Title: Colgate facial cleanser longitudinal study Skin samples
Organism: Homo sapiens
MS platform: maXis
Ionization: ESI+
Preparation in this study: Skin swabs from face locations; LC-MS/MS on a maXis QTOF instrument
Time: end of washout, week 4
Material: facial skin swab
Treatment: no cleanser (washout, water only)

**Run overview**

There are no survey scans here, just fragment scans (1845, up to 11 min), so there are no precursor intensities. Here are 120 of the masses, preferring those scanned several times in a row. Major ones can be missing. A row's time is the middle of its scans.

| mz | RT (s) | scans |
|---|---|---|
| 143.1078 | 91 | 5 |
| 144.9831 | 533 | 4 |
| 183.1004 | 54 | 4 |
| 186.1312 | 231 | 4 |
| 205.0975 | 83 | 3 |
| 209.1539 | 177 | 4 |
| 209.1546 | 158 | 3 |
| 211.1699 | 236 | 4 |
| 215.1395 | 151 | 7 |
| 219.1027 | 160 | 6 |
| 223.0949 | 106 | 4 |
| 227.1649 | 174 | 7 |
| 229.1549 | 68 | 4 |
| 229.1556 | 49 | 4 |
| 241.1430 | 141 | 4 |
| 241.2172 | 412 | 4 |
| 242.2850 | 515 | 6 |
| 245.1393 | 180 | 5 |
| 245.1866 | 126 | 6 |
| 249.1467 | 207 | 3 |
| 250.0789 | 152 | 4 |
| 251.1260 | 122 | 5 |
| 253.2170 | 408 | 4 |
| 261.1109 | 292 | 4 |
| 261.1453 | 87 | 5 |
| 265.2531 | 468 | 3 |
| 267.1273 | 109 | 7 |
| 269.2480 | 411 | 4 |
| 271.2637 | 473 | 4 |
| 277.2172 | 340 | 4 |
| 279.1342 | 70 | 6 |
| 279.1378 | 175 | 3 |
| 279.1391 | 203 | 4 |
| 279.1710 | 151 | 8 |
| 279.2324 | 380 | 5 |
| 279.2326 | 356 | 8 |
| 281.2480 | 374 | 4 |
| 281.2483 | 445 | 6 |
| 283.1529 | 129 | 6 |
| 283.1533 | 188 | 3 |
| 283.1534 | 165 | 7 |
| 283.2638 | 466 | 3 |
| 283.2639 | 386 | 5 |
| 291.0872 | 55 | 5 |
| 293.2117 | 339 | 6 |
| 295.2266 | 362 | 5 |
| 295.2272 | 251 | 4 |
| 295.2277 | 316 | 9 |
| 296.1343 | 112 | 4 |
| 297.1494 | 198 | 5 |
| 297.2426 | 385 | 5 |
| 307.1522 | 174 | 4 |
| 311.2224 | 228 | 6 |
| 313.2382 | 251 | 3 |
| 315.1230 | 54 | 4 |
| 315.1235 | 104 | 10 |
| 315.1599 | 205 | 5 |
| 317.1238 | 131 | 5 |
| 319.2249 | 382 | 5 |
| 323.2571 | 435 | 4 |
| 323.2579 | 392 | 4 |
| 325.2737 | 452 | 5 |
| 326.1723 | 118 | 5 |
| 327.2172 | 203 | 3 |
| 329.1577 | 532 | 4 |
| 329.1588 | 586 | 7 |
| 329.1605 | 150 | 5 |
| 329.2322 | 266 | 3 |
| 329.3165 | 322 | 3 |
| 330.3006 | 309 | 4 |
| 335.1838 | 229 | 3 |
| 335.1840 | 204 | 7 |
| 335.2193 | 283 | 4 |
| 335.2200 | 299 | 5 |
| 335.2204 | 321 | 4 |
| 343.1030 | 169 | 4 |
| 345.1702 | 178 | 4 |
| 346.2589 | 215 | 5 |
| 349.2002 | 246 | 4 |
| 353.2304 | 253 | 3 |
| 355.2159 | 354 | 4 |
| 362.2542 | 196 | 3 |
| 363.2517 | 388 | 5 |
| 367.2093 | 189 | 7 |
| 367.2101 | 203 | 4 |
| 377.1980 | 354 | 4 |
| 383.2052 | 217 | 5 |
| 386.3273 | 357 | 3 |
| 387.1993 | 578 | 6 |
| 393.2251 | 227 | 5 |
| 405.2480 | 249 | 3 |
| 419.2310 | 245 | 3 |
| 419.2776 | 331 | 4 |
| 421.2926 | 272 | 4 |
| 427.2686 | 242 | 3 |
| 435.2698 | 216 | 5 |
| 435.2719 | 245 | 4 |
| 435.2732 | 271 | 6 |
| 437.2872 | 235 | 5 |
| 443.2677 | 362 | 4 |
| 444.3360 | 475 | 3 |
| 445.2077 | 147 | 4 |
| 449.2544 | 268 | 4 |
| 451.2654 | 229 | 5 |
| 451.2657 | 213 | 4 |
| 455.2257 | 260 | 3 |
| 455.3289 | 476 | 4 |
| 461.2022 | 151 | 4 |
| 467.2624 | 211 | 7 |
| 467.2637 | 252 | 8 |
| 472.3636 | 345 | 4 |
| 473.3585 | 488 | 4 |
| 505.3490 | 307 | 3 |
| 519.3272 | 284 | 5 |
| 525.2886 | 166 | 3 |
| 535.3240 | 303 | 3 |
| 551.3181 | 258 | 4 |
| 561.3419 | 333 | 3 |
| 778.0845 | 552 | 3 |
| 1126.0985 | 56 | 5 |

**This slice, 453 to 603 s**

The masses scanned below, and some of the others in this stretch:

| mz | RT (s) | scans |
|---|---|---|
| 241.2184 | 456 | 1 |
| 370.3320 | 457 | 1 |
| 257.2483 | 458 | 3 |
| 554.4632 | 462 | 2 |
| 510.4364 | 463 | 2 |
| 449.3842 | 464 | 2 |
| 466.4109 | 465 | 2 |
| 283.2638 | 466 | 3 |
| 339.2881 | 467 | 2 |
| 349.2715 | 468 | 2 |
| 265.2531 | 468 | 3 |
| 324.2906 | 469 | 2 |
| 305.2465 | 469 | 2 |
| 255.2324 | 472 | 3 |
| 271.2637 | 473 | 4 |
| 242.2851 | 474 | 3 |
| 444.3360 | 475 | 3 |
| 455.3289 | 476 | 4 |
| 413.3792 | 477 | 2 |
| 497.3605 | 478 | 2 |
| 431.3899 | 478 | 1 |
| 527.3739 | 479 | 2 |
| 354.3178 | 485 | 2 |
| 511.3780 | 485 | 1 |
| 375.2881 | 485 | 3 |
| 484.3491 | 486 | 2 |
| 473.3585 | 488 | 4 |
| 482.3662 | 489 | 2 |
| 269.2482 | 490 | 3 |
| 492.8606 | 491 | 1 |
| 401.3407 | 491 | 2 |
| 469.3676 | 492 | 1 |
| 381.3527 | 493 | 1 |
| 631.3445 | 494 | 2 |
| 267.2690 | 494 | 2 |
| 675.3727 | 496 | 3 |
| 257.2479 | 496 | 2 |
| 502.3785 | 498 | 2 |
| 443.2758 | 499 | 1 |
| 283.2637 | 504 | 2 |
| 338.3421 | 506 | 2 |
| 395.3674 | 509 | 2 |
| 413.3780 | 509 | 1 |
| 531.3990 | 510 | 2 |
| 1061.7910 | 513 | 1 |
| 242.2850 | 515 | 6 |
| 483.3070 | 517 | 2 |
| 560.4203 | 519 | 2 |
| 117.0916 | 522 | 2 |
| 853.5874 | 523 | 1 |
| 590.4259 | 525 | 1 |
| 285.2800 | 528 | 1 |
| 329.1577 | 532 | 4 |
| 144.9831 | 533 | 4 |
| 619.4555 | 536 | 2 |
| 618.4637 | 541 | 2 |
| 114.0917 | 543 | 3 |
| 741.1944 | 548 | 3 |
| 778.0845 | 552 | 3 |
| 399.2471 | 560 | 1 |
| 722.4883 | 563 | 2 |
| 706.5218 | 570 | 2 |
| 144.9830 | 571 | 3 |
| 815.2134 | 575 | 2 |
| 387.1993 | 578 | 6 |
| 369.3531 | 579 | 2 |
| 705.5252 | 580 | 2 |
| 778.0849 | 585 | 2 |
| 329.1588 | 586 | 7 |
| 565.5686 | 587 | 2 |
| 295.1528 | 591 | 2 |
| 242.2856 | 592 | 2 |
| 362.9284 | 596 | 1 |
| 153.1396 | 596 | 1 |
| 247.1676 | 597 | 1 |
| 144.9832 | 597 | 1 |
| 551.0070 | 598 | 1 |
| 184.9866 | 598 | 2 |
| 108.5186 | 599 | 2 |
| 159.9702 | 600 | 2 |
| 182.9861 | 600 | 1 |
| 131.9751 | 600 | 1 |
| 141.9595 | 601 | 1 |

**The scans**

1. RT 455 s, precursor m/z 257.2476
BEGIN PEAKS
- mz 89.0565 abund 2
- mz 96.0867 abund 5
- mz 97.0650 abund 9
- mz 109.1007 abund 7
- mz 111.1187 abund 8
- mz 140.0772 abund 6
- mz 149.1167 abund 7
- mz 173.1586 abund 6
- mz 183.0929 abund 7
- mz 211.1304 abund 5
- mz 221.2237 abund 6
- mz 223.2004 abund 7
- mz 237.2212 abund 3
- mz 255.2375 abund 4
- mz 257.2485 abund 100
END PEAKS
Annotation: Ion formula C16H33O2+; adduct and structure open.

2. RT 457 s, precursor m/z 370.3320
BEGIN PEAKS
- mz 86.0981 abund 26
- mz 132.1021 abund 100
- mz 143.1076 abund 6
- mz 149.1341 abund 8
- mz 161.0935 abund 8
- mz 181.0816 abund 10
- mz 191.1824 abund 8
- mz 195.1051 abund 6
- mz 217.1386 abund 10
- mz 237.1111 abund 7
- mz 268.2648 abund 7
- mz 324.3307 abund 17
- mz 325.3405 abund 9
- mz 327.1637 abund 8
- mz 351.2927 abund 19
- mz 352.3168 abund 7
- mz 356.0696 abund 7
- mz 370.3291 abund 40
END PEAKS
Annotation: Ion formula C22H44NO3+; adduct and structure open.
Annotated peaks: m/z 132.1021 C6H14NO2+; m/z 143.1076 C8H15O2+; m/z 268.2648 C17H34NO+ (loss of C5H10O2); m/z 370.3291 precursor

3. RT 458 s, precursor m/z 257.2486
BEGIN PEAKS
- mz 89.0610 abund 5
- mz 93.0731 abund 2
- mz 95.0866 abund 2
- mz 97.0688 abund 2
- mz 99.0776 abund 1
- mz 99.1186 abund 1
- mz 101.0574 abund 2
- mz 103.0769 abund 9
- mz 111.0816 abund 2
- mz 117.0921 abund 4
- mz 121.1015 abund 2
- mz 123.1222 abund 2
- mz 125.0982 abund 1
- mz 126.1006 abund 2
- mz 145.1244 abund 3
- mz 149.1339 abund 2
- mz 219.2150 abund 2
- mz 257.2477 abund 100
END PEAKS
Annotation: Ion formula probably C16H33O2+.

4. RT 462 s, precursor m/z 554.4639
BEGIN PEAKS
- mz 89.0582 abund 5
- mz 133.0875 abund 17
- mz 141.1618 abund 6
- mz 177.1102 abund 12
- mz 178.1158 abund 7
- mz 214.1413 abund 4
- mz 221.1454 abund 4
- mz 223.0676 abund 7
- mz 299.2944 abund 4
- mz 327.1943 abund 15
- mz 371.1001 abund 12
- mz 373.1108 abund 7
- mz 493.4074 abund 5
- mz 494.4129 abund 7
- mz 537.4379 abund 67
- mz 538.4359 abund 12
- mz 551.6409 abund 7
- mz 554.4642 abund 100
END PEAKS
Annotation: Ion formula probably C29H64NO8+. This ion alone may not settle the call.

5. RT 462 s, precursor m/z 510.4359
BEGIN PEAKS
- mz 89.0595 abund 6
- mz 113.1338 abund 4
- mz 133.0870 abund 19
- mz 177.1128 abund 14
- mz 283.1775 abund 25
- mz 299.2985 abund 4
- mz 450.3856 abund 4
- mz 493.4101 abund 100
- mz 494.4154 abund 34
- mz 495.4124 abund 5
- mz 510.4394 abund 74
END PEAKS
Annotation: Ion formula C27H60NO7+; adduct and structure open. This ion alone may not settle the call.
Annotated peaks: m/z 493.4101 C27H57O7+ (loss of NH3); m/z 510.4394 precursor

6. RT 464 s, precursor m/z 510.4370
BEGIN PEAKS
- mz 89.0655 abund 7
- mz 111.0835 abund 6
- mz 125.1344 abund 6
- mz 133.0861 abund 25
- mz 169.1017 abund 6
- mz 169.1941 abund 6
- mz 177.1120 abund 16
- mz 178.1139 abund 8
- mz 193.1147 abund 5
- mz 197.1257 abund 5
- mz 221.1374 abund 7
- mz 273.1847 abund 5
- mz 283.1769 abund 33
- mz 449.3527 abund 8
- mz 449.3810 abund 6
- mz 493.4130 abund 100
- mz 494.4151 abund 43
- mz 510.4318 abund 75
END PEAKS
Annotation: Ion formula probably C27H60NO7+. This ion alone may not settle the call.
Annotated peaks: m/z 169.1017 C13H13+; m/z 169.1941 C12H25+; m/z 283.1769 C12H27O7+; m/z 449.3810 C25H53O6+ (loss of C2H7NO); m/z 493.4130 C27H57O7+ (loss of NH3); m/z 510.4318 precursor

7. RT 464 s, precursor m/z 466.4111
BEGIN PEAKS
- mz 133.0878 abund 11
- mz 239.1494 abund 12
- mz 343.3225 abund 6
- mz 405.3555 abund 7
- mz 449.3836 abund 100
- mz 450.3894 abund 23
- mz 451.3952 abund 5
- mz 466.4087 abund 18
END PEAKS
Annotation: Tentatively CCCCCCCCCCCCCCCOCCOCCOCCOCCOCCO or a related isomer (C25H52O6, [M+NH4]+). Class: Organooxygen compounds.
Annotated peaks: m/z 239.1494 C10H23O6+; m/z 405.3555 C23H49O5+ (loss of C2H7NO); m/z 449.3836 C25H53O6+ (loss of NH3); m/z 466.4087 precursor

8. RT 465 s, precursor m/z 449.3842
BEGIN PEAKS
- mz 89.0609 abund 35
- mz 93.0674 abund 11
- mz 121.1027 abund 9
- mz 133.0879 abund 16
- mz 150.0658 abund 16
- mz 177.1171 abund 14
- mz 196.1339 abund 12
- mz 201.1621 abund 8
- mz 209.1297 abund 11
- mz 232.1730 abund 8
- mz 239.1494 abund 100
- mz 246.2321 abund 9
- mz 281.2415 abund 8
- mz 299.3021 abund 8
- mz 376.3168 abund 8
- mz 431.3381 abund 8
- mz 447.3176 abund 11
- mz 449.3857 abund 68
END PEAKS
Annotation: Elutes with scan 7, and together they fit one molecule, C25H52O6, as [M+NH4]+ there and [M+H]+ here. That would make the ion C25H53O6+.
Annotated peaks: m/z 201.1621 C15H21+; m/z 239.1494 C10H23O6+; m/z 449.3857 precursor
Chance of each structure for C25H52O6 [M+H]+: CCCCCCCCCCCCCCCOCCOCCOCCOCCOCCO 0.31; CCCCCCCCOCCOCCOCCOCCOCCOCCCCCCC 0.07; CCCCCCCCCCOCCOCCOCCOCCOCCOCCCCC 0.06; not listed 0.56

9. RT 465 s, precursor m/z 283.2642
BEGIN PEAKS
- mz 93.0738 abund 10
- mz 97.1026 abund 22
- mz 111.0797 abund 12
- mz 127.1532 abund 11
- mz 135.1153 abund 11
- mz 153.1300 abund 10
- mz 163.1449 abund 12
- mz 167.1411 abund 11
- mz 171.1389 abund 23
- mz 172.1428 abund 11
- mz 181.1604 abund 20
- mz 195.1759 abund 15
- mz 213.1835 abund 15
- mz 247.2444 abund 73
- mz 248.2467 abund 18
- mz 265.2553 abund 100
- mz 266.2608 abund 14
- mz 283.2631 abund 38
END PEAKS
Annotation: Ion formula C18H35O2+; adduct and structure open. A better scan would help confirm this.

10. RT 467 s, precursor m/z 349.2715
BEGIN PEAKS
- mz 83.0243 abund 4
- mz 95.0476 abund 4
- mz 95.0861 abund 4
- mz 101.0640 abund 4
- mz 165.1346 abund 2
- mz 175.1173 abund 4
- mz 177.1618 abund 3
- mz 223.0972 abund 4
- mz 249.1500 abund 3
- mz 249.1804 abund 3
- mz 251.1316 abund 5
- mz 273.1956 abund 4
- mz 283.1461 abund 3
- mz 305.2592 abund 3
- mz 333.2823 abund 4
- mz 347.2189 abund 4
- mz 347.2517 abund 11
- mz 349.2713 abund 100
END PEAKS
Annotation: Ion formula C22H37O3+; adduct and structure open. A better scan would help confirm this.

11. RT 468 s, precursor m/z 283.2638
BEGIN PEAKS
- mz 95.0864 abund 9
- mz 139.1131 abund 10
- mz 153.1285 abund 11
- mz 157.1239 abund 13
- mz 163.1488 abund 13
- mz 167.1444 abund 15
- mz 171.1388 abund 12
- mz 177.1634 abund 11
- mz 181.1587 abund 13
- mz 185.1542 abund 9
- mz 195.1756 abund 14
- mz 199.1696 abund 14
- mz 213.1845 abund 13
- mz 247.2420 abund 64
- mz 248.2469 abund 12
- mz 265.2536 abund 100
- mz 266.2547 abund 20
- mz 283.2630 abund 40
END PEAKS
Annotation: Ion C18H35O2+, likely [M+H]+ of C18H34O2; structure open. Class: Fatty Acyls.
Annotated peaks: m/z 95.0864 C7H11+ (loss of C11H24O2); m/z 153.1285 C10H17O+ (loss of C8H18O); m/z 171.1388 C10H19O2+ (loss of C8H16); m/z 181.1587 C12H21O+ (loss of C6H14O); m/z 185.1542 C11H21O2+ (loss of C7H14); m/z 195.1756 C13H23O+ (loss of C5H12O); m/z 199.1696 C12H23O2+ (loss of C6H12); m/z 213.1845 C13H25O2+ (loss of C5H10); m/z 247.2420 C18H31+ (loss of 2 H2O); m/z 265.2536 C18H33O+ (loss of H2O); m/z 283.2630 precursor

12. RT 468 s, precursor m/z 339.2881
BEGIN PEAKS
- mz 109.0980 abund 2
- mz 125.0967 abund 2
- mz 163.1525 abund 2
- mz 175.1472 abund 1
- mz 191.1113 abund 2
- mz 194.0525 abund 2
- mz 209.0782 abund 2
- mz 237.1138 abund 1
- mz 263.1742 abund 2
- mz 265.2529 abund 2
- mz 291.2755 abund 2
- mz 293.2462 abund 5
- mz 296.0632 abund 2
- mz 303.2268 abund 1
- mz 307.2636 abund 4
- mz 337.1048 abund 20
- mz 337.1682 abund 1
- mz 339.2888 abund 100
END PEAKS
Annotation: Ion formula probably C21H39O3+. A better scan would help confirm this.

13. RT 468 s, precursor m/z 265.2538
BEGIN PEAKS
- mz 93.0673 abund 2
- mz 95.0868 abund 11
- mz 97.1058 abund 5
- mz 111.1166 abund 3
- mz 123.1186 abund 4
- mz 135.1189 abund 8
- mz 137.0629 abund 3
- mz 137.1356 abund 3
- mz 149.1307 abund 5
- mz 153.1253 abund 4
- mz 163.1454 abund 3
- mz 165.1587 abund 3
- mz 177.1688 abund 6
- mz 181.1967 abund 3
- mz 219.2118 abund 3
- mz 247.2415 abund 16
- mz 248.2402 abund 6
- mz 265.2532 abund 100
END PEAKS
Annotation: Ion C18H33O+, likely [M+H]+ of C18H32O; structure open.

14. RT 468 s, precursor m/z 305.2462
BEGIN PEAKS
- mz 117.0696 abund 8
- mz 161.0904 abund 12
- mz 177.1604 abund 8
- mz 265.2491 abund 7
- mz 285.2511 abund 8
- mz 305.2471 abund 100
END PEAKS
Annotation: Comes out with scan 11, and together they fit one molecule, C18H34O2, as [M+H]+ there and [M+Na]+ here. So this ion is probably C18H34NaO2+.

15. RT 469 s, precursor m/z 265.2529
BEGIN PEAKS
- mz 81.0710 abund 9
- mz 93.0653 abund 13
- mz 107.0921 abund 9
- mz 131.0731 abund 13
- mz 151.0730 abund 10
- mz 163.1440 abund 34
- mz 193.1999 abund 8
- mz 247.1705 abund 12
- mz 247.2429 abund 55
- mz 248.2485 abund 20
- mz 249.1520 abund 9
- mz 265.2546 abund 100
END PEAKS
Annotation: Ion formula C18H33O+; adduct and structure open.

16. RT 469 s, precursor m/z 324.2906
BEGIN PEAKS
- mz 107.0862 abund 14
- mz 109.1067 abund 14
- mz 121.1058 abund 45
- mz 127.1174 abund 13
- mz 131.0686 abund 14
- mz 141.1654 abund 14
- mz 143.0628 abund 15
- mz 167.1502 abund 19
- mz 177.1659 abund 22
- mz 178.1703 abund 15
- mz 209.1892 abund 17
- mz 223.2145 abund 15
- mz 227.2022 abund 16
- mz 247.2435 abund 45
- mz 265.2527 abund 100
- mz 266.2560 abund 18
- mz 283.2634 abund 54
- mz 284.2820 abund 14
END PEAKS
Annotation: Ion formula probably C20H38NO2+.

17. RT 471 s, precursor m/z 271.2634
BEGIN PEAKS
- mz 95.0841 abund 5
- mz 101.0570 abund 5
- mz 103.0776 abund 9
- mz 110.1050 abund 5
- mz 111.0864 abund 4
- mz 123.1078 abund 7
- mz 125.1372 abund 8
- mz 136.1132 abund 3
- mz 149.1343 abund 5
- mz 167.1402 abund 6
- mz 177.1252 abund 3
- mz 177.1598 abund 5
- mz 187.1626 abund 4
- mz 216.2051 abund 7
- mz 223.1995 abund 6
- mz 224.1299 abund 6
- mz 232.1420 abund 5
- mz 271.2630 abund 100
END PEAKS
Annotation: Ion formula C17H35O2+; adduct and structure open. A better scan would help confirm this.

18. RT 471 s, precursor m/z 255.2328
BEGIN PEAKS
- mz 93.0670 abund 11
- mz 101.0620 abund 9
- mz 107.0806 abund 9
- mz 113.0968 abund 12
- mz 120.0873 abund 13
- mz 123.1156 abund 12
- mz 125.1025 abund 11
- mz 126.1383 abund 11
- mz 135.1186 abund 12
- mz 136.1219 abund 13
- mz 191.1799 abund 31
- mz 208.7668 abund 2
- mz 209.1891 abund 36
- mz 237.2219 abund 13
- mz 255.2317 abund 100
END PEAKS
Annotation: Ion C16H31O2+, likely [M+H]+ of C16H30O2; structure open.
Annotated peaks: m/z 113.0968 C7H13O+ (loss of C9H18O); m/z 123.1156 C9H15+ (loss of C7H16O2); m/z 191.1799 C14H23+; m/z 209.1891 C14H25O+ (loss of C2H6O); m/z 237.2219 C16H29O+ (loss of H2O); m/z 255.2317 precursor

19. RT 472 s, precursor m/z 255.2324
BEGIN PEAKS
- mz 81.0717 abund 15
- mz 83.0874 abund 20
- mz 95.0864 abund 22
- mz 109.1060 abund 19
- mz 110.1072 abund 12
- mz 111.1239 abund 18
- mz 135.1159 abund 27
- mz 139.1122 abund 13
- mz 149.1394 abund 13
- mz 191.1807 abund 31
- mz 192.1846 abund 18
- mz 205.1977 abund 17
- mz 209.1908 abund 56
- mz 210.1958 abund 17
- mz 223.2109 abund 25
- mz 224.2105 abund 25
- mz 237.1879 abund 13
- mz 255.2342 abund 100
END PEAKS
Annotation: Candidate ion formulas, none certain: C16H31O2+, score 0.42. Losses from the precursor: C2H6O to 209.1908. Small ions: 95.0864 C7H11+.

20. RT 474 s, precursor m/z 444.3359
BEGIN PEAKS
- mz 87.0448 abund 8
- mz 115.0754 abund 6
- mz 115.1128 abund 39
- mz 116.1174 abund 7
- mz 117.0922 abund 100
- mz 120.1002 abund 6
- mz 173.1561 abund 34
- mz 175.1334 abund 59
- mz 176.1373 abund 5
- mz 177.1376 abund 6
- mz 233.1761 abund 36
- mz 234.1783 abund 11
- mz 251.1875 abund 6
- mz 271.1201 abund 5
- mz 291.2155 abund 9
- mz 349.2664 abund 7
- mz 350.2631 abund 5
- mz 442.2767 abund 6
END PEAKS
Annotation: Small ions: 115.1128 C7H15O+, 87.0448 C4H7O2+.

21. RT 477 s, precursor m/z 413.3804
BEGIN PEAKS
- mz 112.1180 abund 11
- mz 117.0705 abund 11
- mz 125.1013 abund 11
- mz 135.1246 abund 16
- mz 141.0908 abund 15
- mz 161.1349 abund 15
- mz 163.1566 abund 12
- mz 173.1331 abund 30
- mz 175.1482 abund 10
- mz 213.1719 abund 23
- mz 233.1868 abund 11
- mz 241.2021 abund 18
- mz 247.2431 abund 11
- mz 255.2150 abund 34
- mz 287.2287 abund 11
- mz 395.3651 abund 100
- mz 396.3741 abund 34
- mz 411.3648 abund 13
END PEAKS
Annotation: Small ions: 173.1331 C13H17+, 117.0705 C9H9+.

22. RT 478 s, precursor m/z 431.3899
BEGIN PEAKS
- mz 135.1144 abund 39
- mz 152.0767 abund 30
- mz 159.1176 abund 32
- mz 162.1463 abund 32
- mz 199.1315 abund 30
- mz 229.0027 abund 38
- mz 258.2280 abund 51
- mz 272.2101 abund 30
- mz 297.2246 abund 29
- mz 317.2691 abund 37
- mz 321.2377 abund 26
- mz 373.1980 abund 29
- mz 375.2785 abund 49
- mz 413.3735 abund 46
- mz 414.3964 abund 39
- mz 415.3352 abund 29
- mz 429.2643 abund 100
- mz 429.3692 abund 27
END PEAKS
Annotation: Ion formula probably C29H51O2+. A better scan would help confirm this. Much of the strong signal is not assigned to this ion.

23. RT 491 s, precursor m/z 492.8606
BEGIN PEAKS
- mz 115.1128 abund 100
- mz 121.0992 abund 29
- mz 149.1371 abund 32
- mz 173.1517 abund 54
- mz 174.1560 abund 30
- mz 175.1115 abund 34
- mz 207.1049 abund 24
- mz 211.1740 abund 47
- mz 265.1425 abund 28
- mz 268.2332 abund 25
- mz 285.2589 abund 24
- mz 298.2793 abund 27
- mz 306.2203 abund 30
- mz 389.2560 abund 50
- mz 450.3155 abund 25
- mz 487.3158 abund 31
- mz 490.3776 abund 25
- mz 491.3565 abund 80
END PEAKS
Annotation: Small ions: 115.1128 C7H15O+.

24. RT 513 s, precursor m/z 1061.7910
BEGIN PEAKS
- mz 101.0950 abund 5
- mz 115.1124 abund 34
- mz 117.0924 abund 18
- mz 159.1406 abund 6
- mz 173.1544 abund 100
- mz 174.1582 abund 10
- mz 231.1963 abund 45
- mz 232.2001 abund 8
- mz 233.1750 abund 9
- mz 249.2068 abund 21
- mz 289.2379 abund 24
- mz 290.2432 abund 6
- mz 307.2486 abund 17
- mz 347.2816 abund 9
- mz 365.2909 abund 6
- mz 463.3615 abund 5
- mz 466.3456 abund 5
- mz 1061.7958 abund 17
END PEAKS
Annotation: Small ions: 173.1544 C10H21O2+, 115.1124 C7H15O+.

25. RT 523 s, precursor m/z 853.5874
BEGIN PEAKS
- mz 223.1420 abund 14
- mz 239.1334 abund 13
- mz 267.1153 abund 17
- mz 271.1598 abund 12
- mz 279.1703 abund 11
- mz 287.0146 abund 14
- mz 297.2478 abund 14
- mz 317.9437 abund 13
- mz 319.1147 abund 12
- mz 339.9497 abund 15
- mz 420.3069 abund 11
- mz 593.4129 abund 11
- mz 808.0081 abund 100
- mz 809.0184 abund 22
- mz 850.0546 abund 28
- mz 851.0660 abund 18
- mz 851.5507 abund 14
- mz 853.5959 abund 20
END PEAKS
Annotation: Ion formula probably C42H86NaO15+. This ion alone may not settle the call. Much of the strong signal is not assigned to this ion.

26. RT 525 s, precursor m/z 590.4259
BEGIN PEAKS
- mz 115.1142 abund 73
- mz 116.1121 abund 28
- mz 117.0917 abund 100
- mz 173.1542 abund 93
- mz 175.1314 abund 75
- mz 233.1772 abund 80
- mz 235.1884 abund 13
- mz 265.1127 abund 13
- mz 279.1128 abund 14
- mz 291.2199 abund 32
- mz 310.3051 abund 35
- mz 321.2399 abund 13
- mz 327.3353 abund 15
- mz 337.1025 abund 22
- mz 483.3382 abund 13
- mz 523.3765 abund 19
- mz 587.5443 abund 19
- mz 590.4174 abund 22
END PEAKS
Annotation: Small ions: 173.1542 C10H21O2+, 117.0917 C6H13O2+.

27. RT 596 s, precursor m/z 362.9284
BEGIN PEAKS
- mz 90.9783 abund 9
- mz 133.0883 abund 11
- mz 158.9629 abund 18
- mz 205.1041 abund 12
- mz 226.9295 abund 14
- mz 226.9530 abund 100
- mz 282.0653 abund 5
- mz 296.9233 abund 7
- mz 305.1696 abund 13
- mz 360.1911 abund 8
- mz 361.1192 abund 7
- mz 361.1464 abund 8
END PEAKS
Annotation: Likely salt cluster ion. A better scan would help confirm this.

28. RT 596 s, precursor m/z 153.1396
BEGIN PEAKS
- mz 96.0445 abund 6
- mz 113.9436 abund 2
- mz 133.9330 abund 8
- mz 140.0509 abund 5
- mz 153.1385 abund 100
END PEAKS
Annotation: Ion formula probably C9H17N2+. A better scan would help confirm this.

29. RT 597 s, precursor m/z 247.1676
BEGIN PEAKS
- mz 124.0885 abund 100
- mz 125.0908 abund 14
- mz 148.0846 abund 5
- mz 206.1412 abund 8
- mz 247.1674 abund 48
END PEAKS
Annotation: Ion formula C12H19N6+; adduct and structure open. A better scan would help confirm this. Much of the strong signal is not assigned to this ion.

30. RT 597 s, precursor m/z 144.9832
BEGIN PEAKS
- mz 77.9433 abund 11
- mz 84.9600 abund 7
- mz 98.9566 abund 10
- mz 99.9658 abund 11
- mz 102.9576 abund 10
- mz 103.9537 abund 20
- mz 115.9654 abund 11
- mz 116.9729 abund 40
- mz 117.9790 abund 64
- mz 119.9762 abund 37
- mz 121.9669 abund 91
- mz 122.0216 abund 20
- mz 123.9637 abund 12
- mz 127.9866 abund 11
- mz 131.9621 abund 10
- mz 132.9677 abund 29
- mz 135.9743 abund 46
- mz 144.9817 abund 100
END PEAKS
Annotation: Likely inorganic or metal-containing ion.

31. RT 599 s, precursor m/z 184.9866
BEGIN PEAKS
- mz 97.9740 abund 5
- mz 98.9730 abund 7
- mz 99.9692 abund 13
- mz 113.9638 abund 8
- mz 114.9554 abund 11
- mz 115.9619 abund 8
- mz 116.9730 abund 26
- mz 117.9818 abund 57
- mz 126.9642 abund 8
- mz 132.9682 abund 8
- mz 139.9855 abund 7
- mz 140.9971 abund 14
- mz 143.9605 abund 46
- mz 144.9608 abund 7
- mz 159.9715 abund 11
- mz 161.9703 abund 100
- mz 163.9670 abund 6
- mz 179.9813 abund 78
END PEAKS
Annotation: Likely inorganic or metal-containing ion.

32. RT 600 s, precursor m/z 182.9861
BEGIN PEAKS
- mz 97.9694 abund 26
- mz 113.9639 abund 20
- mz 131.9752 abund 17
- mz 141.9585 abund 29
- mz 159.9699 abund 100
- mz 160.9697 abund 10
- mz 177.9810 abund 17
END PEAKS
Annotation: Likely inorganic or metal-containing ion.

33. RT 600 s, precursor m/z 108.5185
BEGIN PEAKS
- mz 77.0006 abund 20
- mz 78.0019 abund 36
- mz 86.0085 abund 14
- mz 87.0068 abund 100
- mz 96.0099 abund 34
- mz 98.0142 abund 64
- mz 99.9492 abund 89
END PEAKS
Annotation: Likely inorganic or metal-containing ion. A better scan would help confirm this.

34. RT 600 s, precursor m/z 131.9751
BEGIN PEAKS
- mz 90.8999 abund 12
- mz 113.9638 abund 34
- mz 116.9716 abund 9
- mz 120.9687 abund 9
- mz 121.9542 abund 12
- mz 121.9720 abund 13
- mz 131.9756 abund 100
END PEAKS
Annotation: Likely inorganic or metal-containing ion.

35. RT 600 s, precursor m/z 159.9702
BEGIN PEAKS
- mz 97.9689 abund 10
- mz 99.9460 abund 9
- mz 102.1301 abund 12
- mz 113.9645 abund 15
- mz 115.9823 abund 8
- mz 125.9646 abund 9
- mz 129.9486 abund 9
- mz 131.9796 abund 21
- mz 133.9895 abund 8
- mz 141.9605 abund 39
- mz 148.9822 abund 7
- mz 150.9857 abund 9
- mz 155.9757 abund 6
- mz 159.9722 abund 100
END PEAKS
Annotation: Losses from the precursor: H2O to 141.9605, CH2O2 to 113.9645.

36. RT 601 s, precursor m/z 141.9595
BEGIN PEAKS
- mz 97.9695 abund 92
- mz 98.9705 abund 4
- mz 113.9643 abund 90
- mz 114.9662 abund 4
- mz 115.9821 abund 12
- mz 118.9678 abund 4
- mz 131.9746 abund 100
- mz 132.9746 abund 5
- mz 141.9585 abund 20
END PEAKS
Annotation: Likely inorganic or metal-containing ion.

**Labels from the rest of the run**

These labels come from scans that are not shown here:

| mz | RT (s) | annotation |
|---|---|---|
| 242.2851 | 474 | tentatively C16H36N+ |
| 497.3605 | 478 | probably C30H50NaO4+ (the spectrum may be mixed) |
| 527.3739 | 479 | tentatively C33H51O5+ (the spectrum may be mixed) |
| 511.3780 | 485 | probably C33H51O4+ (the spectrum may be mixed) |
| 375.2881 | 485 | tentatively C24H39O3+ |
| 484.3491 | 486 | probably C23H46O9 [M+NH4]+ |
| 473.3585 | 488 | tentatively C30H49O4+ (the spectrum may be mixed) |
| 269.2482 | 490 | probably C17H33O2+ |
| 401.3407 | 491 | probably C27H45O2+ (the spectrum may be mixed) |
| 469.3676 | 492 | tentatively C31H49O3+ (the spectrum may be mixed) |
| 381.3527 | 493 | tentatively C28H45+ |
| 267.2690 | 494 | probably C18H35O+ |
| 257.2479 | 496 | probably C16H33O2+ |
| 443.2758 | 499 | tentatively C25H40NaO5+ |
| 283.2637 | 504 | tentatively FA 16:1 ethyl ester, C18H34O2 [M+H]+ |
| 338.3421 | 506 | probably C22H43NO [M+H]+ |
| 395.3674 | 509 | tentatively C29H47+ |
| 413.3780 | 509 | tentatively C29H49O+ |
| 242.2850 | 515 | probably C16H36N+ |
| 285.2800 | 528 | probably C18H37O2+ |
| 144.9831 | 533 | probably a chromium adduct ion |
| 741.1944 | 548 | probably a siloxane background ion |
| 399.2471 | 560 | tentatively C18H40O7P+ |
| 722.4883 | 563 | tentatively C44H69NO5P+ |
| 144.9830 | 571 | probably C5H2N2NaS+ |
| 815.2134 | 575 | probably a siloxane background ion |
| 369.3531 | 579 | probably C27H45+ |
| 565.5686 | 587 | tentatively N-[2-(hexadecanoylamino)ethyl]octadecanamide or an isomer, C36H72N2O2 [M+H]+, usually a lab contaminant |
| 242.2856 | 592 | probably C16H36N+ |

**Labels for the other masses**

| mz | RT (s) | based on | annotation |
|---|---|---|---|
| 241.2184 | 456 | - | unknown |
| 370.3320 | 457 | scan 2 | C22H44NO3+ |
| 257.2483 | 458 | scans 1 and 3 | probably C16H33O2+ |
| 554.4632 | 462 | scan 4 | tentatively C29H64NO8+, in a PEG-type series, so probably a contaminant |
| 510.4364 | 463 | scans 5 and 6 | probably C27H60NO7+, in a PEG-type series, so probably a contaminant |
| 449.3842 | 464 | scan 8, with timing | probably [M+H]+ of the molecule that gives 466.4109 (tentatively CCCCCCCCCCCCCCCOCCOCCOCCOCCOCCO or an isomer), usually a lab contaminant |
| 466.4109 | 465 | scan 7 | tentatively CCCCCCCCCCCCCCCOCCOCCOCCOCCOCCO or an isomer, C25H52O6 [M+NH4]+, usually a lab contaminant |
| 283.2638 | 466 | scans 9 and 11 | probably C18H34O2 [M+H]+ |
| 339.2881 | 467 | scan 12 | tentatively C21H39O3+ |
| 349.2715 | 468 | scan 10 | probably C22H37O3+ |
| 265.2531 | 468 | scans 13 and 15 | probably C18H32O [M+H]+ |
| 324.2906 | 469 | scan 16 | tentatively C20H38NO2+ |
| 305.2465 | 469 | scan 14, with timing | probably [M+Na]+ of the molecule that gives 283.2638 (C18H34O2) |
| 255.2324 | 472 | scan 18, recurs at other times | probably C16H30O2 [M+H]+ (perhaps background, or a peak's tail) |
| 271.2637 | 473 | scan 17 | probably C17H35O2+ |
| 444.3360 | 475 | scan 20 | unknown |
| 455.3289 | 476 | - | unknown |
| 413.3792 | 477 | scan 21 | unknown |
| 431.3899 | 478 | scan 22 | tentatively C29H51O2+ (the spectrum may be mixed) |
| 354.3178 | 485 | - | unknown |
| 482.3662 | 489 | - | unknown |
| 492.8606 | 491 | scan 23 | unknown |
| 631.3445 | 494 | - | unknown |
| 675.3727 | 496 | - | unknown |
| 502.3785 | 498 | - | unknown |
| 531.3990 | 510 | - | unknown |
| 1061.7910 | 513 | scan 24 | unknown |
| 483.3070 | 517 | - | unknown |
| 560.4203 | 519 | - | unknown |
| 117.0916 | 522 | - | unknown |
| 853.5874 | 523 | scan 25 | tentatively C42H86NaO15+ (the spectrum may be mixed) |
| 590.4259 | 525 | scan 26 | unknown |
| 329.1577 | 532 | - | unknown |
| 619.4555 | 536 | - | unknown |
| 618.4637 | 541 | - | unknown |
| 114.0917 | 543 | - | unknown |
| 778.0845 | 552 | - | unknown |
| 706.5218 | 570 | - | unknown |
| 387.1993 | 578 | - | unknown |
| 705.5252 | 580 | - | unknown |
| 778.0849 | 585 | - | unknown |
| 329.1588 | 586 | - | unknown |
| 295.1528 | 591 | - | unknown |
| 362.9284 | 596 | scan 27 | probably a salt cluster ion |
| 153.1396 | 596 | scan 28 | tentatively C9H17N2+ |
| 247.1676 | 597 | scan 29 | probably C12H19N6+ (the spectrum may be mixed) |
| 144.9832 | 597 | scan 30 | probably an inorganic or metal-containing ion |
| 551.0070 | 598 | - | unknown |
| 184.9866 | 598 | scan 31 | probably an inorganic or metal-containing ion |
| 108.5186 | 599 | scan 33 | probably an inorganic or metal-containing ion |
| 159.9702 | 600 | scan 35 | unknown |
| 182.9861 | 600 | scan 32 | probably an inorganic or metal-containing ion |
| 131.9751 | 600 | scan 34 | probably an inorganic or metal-containing ion |
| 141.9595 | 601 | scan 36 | probably an inorganic or metal-containing ion |

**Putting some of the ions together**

- At 465 s, 2 masses probably come from one molecule, tentatively CCCCCCCCCCCCCCCOCCOCCOCCOCCOCCO or an isomer (C25H52O6), usually a lab contaminant: 466.4109 [M+NH4]+ and 449.3842 [M+H]+.
- At 466 s, 2 masses probably come from one molecule, C18H34O2: 283.2638 [M+H]+ and 305.2465 [M+Na]+.